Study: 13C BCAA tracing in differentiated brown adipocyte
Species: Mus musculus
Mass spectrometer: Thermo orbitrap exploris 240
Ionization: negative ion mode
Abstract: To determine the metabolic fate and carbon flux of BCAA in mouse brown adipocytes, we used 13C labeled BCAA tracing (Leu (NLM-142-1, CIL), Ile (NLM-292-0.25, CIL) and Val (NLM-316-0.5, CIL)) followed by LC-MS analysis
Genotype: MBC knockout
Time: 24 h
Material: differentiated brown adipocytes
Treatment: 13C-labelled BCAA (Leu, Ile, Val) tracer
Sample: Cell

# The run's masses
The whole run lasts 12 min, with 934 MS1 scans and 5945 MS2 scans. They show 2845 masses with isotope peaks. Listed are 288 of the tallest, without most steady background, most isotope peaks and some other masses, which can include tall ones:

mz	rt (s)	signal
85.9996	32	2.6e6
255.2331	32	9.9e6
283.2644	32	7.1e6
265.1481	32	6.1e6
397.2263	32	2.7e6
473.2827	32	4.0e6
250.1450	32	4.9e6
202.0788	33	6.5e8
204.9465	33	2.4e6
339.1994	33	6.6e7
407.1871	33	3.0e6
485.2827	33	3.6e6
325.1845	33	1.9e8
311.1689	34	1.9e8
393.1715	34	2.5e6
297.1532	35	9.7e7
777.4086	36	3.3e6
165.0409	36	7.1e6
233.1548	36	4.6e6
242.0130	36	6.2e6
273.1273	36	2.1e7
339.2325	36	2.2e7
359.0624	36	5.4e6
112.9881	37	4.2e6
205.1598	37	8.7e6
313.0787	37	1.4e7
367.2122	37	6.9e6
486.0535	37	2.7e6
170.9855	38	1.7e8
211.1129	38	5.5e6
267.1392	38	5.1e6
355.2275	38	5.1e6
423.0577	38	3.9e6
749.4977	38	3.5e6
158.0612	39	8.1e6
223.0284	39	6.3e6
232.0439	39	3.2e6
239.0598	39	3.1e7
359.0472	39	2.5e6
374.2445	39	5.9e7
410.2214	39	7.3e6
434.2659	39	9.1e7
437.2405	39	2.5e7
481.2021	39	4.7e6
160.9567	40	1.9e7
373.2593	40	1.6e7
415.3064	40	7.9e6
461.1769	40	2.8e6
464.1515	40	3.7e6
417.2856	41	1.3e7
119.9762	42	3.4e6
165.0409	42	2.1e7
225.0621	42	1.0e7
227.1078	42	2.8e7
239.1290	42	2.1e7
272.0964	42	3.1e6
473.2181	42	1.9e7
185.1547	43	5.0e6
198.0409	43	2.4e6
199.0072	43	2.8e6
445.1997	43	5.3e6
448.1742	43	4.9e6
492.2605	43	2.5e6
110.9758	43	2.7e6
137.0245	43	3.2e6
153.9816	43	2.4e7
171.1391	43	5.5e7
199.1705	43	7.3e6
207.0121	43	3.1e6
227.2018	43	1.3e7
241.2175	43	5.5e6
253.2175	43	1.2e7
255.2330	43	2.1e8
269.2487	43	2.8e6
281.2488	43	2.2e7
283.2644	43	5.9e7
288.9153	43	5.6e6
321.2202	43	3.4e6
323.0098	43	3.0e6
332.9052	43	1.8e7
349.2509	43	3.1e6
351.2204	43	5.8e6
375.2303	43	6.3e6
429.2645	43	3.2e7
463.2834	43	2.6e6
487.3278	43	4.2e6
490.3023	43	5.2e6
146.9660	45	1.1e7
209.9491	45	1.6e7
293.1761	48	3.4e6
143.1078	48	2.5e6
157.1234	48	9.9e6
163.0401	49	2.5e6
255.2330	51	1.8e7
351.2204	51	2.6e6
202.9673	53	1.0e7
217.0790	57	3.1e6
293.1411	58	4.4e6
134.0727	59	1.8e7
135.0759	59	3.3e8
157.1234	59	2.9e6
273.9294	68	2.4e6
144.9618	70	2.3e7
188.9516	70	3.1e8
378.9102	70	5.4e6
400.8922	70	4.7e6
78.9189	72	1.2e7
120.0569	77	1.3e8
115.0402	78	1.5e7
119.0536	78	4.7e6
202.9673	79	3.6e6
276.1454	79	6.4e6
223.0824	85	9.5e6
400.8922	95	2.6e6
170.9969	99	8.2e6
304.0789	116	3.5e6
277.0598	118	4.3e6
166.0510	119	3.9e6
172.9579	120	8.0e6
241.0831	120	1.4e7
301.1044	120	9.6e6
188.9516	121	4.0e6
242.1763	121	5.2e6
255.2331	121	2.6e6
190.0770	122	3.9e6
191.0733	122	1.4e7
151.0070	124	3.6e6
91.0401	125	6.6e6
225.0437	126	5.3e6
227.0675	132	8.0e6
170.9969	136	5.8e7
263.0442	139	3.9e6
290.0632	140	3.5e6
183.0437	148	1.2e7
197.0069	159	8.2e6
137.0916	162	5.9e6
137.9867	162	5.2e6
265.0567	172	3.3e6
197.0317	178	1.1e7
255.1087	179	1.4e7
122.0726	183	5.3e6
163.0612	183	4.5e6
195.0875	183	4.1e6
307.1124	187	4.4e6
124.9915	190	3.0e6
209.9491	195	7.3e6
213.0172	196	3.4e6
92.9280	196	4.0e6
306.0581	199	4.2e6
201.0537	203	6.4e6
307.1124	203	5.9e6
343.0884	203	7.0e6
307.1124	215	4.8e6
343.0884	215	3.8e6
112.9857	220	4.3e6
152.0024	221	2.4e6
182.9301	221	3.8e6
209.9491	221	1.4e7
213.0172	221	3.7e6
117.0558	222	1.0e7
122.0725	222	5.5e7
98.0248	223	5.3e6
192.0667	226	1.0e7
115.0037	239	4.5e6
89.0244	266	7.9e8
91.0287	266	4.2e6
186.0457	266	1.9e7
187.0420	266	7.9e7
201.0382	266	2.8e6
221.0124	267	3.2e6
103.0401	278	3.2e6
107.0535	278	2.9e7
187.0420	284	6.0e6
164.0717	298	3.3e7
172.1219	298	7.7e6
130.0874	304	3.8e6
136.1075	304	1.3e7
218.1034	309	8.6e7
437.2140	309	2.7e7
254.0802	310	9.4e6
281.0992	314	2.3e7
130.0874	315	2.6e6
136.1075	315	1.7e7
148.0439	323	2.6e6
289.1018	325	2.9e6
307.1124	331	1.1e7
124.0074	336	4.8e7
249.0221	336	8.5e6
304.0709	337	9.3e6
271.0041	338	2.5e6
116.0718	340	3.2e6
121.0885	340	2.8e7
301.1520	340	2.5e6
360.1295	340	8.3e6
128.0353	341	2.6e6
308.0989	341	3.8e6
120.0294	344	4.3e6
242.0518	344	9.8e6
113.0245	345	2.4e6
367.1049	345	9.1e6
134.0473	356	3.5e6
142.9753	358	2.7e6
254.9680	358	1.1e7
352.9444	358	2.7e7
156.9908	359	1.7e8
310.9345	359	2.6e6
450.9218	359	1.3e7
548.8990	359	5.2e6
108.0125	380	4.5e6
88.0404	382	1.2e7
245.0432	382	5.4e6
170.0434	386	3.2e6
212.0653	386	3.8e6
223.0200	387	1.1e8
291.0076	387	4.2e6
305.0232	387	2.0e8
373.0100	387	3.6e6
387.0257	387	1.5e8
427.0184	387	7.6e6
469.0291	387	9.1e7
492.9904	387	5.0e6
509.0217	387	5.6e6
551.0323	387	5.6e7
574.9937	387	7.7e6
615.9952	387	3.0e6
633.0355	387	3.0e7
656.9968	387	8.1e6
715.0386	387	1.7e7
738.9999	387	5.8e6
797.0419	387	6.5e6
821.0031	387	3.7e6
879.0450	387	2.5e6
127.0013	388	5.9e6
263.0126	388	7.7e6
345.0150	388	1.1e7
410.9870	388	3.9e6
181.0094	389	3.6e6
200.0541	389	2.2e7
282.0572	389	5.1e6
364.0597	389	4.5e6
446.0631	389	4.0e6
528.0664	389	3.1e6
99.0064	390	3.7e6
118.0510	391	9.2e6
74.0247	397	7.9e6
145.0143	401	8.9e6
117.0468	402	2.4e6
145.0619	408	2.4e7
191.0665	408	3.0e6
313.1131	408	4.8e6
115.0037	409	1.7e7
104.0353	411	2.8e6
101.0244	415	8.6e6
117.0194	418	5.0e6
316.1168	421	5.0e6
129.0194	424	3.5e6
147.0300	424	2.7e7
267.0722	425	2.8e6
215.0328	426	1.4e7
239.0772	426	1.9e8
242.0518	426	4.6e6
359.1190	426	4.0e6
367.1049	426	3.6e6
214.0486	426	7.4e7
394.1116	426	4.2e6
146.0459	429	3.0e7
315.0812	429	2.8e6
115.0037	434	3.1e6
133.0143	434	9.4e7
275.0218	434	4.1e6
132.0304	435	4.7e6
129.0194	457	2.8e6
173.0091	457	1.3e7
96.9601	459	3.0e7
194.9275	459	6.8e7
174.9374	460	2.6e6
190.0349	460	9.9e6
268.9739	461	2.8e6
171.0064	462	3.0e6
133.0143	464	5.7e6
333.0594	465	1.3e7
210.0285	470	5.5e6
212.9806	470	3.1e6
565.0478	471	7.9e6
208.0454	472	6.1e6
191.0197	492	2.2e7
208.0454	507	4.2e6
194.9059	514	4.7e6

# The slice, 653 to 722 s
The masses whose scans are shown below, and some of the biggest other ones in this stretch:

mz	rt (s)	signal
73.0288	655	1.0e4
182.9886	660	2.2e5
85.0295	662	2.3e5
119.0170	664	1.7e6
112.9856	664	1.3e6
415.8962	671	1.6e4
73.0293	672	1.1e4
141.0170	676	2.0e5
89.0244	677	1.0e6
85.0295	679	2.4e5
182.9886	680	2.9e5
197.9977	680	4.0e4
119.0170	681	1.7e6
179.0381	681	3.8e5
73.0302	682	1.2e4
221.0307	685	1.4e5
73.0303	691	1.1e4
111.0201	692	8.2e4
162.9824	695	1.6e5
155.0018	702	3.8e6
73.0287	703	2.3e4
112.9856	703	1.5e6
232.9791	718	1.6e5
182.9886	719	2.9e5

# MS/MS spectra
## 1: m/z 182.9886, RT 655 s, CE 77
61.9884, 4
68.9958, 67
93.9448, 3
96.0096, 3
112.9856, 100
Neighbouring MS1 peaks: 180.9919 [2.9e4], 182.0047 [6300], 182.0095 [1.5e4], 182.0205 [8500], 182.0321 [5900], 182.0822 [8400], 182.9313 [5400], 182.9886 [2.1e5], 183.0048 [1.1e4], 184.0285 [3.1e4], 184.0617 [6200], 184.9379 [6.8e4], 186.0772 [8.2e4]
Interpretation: Ion formula C3HF6O2-; adduct and structure open. Confidence 0.99. Likely class: Organooxygen compounds.
Annotated peaks: 68.9958 CF3-; 112.9856 C2F3O2- (loss of CHF3)

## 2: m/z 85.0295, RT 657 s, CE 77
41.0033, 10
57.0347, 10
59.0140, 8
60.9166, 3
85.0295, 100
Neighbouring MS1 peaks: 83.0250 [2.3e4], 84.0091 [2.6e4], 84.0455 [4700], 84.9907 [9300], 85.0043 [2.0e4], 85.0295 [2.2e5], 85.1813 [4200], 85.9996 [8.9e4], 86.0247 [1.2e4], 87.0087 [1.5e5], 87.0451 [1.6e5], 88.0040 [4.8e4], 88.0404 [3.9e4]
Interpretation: Ion C4H5O2-, likely [M-H]- of C4H6O2; structure open. Confidence 0.98.
Structure candidates for C4H6O2 [M-H]-, most likely first: Methacrylic acid, C=C(C)C(=O)O (0.15); But-3-enoic acid, C=CCC(=O)O (0.08); buta-1,3-diene-2,3-diol, C=C(O)C(=C)O (0.08); Vinyl acetate, C=COC(C)=O (0.04); not listed (0.65)
Annotated peaks: 41.0033 C2HO- (loss of C2H4O); 57.0347 C3H5O- (loss of CO); 59.0140 C2H3O2- (loss of C2H2); 85.0295 precursor

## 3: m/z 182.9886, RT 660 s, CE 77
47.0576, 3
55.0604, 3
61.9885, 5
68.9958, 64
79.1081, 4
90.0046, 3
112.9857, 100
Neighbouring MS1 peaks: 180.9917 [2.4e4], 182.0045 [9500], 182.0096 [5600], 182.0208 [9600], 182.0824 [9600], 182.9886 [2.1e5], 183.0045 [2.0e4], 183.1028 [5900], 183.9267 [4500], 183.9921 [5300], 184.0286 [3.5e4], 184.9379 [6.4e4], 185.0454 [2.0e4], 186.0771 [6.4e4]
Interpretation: Ion formula C3HF6O2-; adduct and structure open. Confidence 0.99.
Annotated peaks: 68.9958 CF3-; 112.9857 C2F3O2- (loss of CHF3)

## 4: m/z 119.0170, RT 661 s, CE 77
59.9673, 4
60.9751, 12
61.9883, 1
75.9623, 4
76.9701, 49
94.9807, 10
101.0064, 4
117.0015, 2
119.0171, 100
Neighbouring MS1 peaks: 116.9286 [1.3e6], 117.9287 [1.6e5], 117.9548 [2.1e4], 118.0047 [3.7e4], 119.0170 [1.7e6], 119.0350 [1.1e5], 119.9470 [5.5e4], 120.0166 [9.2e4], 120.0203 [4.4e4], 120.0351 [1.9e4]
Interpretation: Tentative composition C4H7O2S-. Confidence 0.51.
Annotated peaks: 60.9751 CHOS- (loss of C3H6O); 76.9701 CHO2S- (loss of C3H6); 101.0064 C4H5OS- (loss of H2O); 119.0171 precursor

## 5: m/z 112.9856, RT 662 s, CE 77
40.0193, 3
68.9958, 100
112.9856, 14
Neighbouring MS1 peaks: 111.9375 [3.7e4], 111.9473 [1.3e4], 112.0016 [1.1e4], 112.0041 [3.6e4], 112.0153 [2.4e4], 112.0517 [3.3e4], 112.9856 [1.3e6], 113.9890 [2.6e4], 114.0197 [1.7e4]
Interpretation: Ion formula C2F3O2-; adduct and structure open. Confidence 1.00. Likely class: Carboxylic acids and derivatives. May be an in-source fragment.
Annotated peaks: 68.9958 CF3- (loss of CO2); 112.9856 precursor

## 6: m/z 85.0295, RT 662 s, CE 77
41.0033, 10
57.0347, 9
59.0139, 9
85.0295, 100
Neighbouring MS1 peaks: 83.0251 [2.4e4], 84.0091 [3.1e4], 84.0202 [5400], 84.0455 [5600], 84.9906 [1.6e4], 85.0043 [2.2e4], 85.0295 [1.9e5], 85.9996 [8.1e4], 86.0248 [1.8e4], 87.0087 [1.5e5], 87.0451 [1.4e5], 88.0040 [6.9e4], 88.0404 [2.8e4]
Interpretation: Ion C4H5O2-, likely [M-H]- of C4H6O2; structure open. Confidence 0.98.
Structure candidates for C4H6O2 [M-H]-, most likely first: Methacrylic acid, C=C(C)C(=O)O (0.29); But-3-enoic acid, C=CCC(=O)O (0.08); buta-1,3-diene-2,3-diol, C=C(O)C(=C)O (0.08); Vinyl acetate, C=COC(C)=O (0.04); not listed (0.51)
Annotated peaks: 41.0033 C2HO- (loss of C2H4O); 57.0347 C3H5O- (loss of CO); 59.0139 C2H3O2- (loss of C2H2); 85.0295 precursor

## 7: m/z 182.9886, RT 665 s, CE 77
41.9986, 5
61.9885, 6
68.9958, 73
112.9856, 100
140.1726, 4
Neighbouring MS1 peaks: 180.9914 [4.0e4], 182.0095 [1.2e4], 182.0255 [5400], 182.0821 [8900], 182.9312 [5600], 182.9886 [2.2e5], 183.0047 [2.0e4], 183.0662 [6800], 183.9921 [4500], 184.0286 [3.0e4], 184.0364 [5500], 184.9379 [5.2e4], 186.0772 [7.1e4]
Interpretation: Ion formula C3HF6O2-; adduct and structure open. Confidence 0.99.
Annotated peaks: 68.9958 CF3-; 112.9856 C2F3O2- (loss of CHF3)

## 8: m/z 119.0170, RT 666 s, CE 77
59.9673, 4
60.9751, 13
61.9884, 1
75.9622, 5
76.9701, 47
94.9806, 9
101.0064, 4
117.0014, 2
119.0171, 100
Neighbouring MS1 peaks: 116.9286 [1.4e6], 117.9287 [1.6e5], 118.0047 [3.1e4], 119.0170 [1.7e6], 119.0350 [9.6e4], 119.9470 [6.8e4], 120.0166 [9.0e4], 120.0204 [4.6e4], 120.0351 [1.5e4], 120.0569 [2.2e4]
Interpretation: Tentative composition C4H7O2S-. Confidence 0.51.
Annotated peaks: 60.9751 CHOS- (loss of C3H6O); 76.9701 CHO2S- (loss of C3H6); 101.0064 C4H5OS- (loss of H2O); 119.0171 precursor

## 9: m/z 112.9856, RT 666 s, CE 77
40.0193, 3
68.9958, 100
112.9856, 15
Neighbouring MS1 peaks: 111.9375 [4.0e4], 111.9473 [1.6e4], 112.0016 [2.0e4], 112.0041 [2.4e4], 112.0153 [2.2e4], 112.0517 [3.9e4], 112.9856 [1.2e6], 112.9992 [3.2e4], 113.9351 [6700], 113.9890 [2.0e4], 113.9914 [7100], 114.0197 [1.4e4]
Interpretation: Ion formula C2F3O2-; adduct and structure open. Confidence 1.00. Likely class: Carboxylic acids and derivatives. May be an in-source fragment.
Annotated peaks: 68.9958 CF3- (loss of CO2); 112.9856 precursor

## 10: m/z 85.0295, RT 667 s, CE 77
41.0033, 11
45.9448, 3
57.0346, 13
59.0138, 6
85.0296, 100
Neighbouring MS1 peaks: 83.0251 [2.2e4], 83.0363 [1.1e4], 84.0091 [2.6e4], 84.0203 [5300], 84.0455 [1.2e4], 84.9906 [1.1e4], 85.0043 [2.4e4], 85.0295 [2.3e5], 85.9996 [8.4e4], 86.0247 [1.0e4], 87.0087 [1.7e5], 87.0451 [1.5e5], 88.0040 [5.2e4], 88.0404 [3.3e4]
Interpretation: Ion C4H5O2-, likely [M-H]- of C4H6O2; structure open. Confidence 0.98.
Structure candidates for C4H6O2 [M-H]-, most likely first: Methacrylic acid, C=C(C)C(=O)O (0.15); But-3-enoic acid, C=CCC(=O)O (0.08); buta-1,3-diene-2,3-diol, C=C(O)C(=C)O (0.08); Vinyl acetate, C=COC(C)=O (0.04); not listed (0.65)
Annotated peaks: 41.0033 C2HO- (loss of C2H4O); 57.0346 C3H5O- (loss of CO); 59.0138 C2H3O2- (loss of C2H2); 85.0296 precursor

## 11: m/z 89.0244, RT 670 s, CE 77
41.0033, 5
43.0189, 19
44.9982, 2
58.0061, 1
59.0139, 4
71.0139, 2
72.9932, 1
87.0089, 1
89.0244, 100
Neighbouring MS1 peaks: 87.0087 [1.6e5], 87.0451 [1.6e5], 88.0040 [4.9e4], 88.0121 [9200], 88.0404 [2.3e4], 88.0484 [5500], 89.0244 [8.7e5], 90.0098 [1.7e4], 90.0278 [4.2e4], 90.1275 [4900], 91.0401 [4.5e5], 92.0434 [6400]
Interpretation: Ion formula C3H5O3-; adduct and structure open. Confidence 1.00.
Annotated peaks: 41.0033 C2HO- (loss of CH4O2); 43.0189 C2H3O- (loss of CH2O2); 44.9982 CHO2- (loss of C2H4O); 59.0139 C2H3O2- (loss of CH2O); 71.0139 C3H3O2- (loss of H2O); 72.9932 C2HO3- (loss of CH4); 89.0244 precursor

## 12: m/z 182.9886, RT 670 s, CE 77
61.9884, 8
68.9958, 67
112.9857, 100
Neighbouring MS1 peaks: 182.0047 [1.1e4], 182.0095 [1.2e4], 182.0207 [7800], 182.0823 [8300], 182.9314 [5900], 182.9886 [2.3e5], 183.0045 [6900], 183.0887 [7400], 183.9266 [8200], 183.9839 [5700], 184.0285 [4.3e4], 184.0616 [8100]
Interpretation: Ion formula C3HF6O2-; adduct and structure open. Confidence 0.99.
Annotated peaks: 68.9958 CF3-; 112.9857 C2F3O2- (loss of CHF3)

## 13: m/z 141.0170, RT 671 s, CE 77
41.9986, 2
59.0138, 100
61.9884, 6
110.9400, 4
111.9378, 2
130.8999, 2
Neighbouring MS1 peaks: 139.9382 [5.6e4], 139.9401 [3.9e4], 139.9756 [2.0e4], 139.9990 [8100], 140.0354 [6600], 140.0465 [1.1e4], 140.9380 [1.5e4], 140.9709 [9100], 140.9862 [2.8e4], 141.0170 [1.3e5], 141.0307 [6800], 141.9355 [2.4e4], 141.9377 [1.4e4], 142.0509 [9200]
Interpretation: Ion formula C4H6NaO4-; adduct and structure open. This ion alone may not settle the call. Confidence 0.91.
Annotated peaks: 59.0138 C2H3O2- (loss of C2H3NaO2)

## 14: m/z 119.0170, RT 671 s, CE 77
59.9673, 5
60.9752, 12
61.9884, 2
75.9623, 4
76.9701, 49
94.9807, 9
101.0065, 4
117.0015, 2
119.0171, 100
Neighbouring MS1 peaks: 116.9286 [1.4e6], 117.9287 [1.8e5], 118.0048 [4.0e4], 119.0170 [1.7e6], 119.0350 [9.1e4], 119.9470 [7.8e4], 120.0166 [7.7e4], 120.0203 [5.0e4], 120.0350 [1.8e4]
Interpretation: Tentative composition C4H7O2S-. Confidence 0.51.
Annotated peaks: 60.9752 CHOS- (loss of C3H6O); 76.9701 CHO2S- (loss of C3H6); 101.0065 C4H5OS- (loss of H2O); 119.0171 precursor

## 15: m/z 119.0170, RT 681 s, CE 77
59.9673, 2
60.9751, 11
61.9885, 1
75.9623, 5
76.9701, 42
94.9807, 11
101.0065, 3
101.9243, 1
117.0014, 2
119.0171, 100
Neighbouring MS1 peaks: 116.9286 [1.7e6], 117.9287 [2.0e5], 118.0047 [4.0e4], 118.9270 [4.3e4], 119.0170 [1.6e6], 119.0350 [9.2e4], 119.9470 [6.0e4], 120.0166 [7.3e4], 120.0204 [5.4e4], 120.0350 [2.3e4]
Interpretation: Tentative composition C4H7O2S-. Confidence 0.51.
Annotated peaks: 60.9751 CHOS- (loss of C3H6O); 76.9701 CHO2S- (loss of C3H6); 101.0065 C4H5OS- (loss of H2O); 119.0171 precursor

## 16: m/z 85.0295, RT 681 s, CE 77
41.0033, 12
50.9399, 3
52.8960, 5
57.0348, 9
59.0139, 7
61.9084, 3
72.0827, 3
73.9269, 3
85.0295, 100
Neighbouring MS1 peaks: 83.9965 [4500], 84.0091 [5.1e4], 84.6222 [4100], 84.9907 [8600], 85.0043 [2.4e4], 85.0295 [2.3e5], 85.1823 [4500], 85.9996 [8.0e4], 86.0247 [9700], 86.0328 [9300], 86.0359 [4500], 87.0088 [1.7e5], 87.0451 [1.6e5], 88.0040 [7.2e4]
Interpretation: Ion C4H5O2-, likely [M-H]- of C4H6O2; structure open. This scan alone may not settle the call. Confidence 0.91.
Structure candidates for C4H6O2 [M-H]-, most likely first: Methacrylic acid, C=C(C)C(=O)O (0.30); Crotonic acid, CC=CC(=O)O (0.11); buta-1,3-diene-2,3-diol, C=C(O)C(=C)O (0.08); Vinyl acetate, C=COC(C)=O (0.04); not listed (0.47)
Annotated peaks: 41.0033 C2HO- (loss of C2H4O); 57.0348 C3H5O- (loss of CO); 59.0139 C2H3O2- (loss of C2H2); 85.0295 precursor

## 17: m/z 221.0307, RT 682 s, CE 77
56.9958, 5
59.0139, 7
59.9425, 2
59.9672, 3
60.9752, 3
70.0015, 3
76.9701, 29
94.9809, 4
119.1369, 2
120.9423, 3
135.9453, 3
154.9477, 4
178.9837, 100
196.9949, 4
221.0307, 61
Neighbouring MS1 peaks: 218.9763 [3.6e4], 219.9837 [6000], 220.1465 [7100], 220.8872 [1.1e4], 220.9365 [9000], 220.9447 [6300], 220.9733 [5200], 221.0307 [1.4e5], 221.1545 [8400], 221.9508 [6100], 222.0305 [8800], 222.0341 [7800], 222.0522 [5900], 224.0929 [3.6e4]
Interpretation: Reads as inorganic or metal-containing ion. Confidence 0.80.

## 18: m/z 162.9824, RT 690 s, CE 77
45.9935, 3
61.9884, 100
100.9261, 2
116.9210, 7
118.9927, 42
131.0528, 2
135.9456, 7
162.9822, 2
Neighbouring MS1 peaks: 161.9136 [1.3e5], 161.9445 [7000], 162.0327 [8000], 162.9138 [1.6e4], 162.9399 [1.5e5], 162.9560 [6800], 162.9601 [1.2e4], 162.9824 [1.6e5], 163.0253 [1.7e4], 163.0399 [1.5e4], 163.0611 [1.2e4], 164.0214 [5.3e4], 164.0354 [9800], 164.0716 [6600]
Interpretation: Tentative composition C3F5O2-. The call may need more than this one scan. Some main peaks are unassigned, so the spectrum may be mixed. The spectrum may be mixed.

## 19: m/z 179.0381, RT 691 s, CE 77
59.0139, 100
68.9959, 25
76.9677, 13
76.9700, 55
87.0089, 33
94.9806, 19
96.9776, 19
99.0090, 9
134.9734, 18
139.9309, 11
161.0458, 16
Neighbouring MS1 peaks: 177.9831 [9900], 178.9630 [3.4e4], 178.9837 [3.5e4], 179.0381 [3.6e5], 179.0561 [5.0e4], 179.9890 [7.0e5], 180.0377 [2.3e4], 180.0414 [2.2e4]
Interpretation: Ranked ion formulas (unconfirmed): C6H11O4S- 0.91. The first would be C6H12O4S as [M-H]-. Under C6H11O4S-: fragments: 99.0090 C4H3O3-, 94.9806 CH3O3S-, 87.0089 C3H3O3-, 76.9700 CHO2S-, 59.0139 C2H3O2-.

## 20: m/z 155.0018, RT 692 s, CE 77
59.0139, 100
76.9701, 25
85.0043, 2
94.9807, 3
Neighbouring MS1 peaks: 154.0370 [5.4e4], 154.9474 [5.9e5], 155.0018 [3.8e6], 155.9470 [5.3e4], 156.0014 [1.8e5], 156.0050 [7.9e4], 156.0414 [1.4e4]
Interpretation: Tentative composition C3H7O5S-. The call may need more than this one scan. Confidence 0.84.
Structure candidates for C3H8O5S [M-H]-, most likely first: LLQ, O=S(=O)(O)CC(O)CO (0.45); 2,2-dihydroxypropane-1-sulfonic acid, CC(O)(O)CS(=O)(=O)O (0.03); not listed (0.52)
Annotated peaks: 59.0139 C2H3O2- (loss of CH4O3S); 76.9701 CHO2S- (loss of C2H6O3)

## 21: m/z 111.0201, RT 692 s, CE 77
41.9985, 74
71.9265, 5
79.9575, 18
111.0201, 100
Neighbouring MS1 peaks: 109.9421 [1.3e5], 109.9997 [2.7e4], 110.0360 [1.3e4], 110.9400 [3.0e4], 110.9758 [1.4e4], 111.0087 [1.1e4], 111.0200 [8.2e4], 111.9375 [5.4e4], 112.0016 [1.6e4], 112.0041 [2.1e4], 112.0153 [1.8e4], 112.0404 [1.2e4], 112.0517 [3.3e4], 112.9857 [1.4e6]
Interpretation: Ion formula C4H3N2O2-; adduct and structure open. Confidence 1.00.
Structure candidates for C4H4N2O2 [M-H]-, most likely first: Uracil, O=c1cc[nH]c(=O)[nH]1 (0.16); not listed (0.84)
Annotated peaks: 41.9985 CNO- (loss of C3H3NO); 111.0201 precursor

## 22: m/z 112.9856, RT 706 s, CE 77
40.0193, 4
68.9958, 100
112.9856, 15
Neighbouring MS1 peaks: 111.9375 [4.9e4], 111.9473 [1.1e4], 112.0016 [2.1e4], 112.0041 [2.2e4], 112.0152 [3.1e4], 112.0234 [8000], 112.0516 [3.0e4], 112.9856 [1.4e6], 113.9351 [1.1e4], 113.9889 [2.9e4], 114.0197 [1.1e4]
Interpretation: Ion formula C2F3O2-; adduct and structure open. May be an in-source fragment. Confidence 1.00.
Annotated peaks: 68.9958 CF3- (loss of CO2); 112.9856 precursor

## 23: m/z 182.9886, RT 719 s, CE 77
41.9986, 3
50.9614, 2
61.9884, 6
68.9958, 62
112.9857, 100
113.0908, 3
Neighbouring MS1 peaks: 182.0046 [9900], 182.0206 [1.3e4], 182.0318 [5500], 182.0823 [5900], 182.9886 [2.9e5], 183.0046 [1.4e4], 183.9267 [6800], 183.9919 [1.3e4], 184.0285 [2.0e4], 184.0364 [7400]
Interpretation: Ion formula C3HF6O2-; adduct and structure open. Confidence 0.99.
Annotated peaks: 68.9958 CF3-; 112.9857 C2F3O2- (loss of CHF3)

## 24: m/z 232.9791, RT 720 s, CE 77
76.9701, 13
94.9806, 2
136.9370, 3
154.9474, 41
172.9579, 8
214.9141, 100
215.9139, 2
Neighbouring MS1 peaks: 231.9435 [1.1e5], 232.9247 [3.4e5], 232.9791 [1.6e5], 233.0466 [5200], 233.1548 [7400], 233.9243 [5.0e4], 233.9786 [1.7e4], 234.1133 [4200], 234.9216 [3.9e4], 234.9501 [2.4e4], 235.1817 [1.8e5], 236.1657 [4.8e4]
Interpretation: Reads as inorganic or metal-containing ion. Confidence 0.80. The spectrum may be mixed.

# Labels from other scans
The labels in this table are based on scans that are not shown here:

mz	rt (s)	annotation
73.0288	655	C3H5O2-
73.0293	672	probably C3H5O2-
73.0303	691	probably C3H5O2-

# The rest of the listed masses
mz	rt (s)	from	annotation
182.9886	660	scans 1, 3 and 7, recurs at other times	C3HF6O2- (perhaps background, or a peak's tail)
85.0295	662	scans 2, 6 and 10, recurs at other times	probably C4H6O2 [M-H]- (perhaps background, or a peak's tail)
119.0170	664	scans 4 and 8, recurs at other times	tentatively C4H7O2S- (perhaps background, or a peak's tail)
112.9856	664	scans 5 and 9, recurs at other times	C2F3O2- (perhaps background, or a peak's tail)
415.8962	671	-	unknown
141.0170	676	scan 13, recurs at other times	probably C4H6NaO4- (perhaps background, or a peak's tail)
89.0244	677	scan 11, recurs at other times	C3H5O3- (perhaps background, or a peak's tail)
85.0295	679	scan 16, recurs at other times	probably C4H6O2 [M-H]- (perhaps background, or a peak's tail)
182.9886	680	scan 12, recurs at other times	C3HF6O2- (perhaps background, or a peak's tail)
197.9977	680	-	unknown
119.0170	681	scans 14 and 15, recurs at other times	tentatively C4H7O2S- (perhaps background, or a peak's tail)
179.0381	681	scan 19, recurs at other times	unknown (perhaps background, or a peak's tail)
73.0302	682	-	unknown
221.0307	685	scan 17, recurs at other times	probably an inorganic or metal-containing ion (perhaps background, or a peak's tail)
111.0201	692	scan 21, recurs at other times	C4H3N2O2- (perhaps background, or a peak's tail)
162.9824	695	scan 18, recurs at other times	tentatively C3F5O2- (the spectrum may be mixed) (perhaps background, or a peak's tail)
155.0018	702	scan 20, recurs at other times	tentatively C3H7O5S- (perhaps background, or a peak's tail)
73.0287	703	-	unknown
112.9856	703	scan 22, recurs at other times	C2F3O2- (perhaps background, or a peak's tail)
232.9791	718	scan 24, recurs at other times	probably an inorganic or metal-containing ion (perhaps background, or a peak's tail)
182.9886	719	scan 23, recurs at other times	C3HF6O2- (perhaps background, or a peak's tail)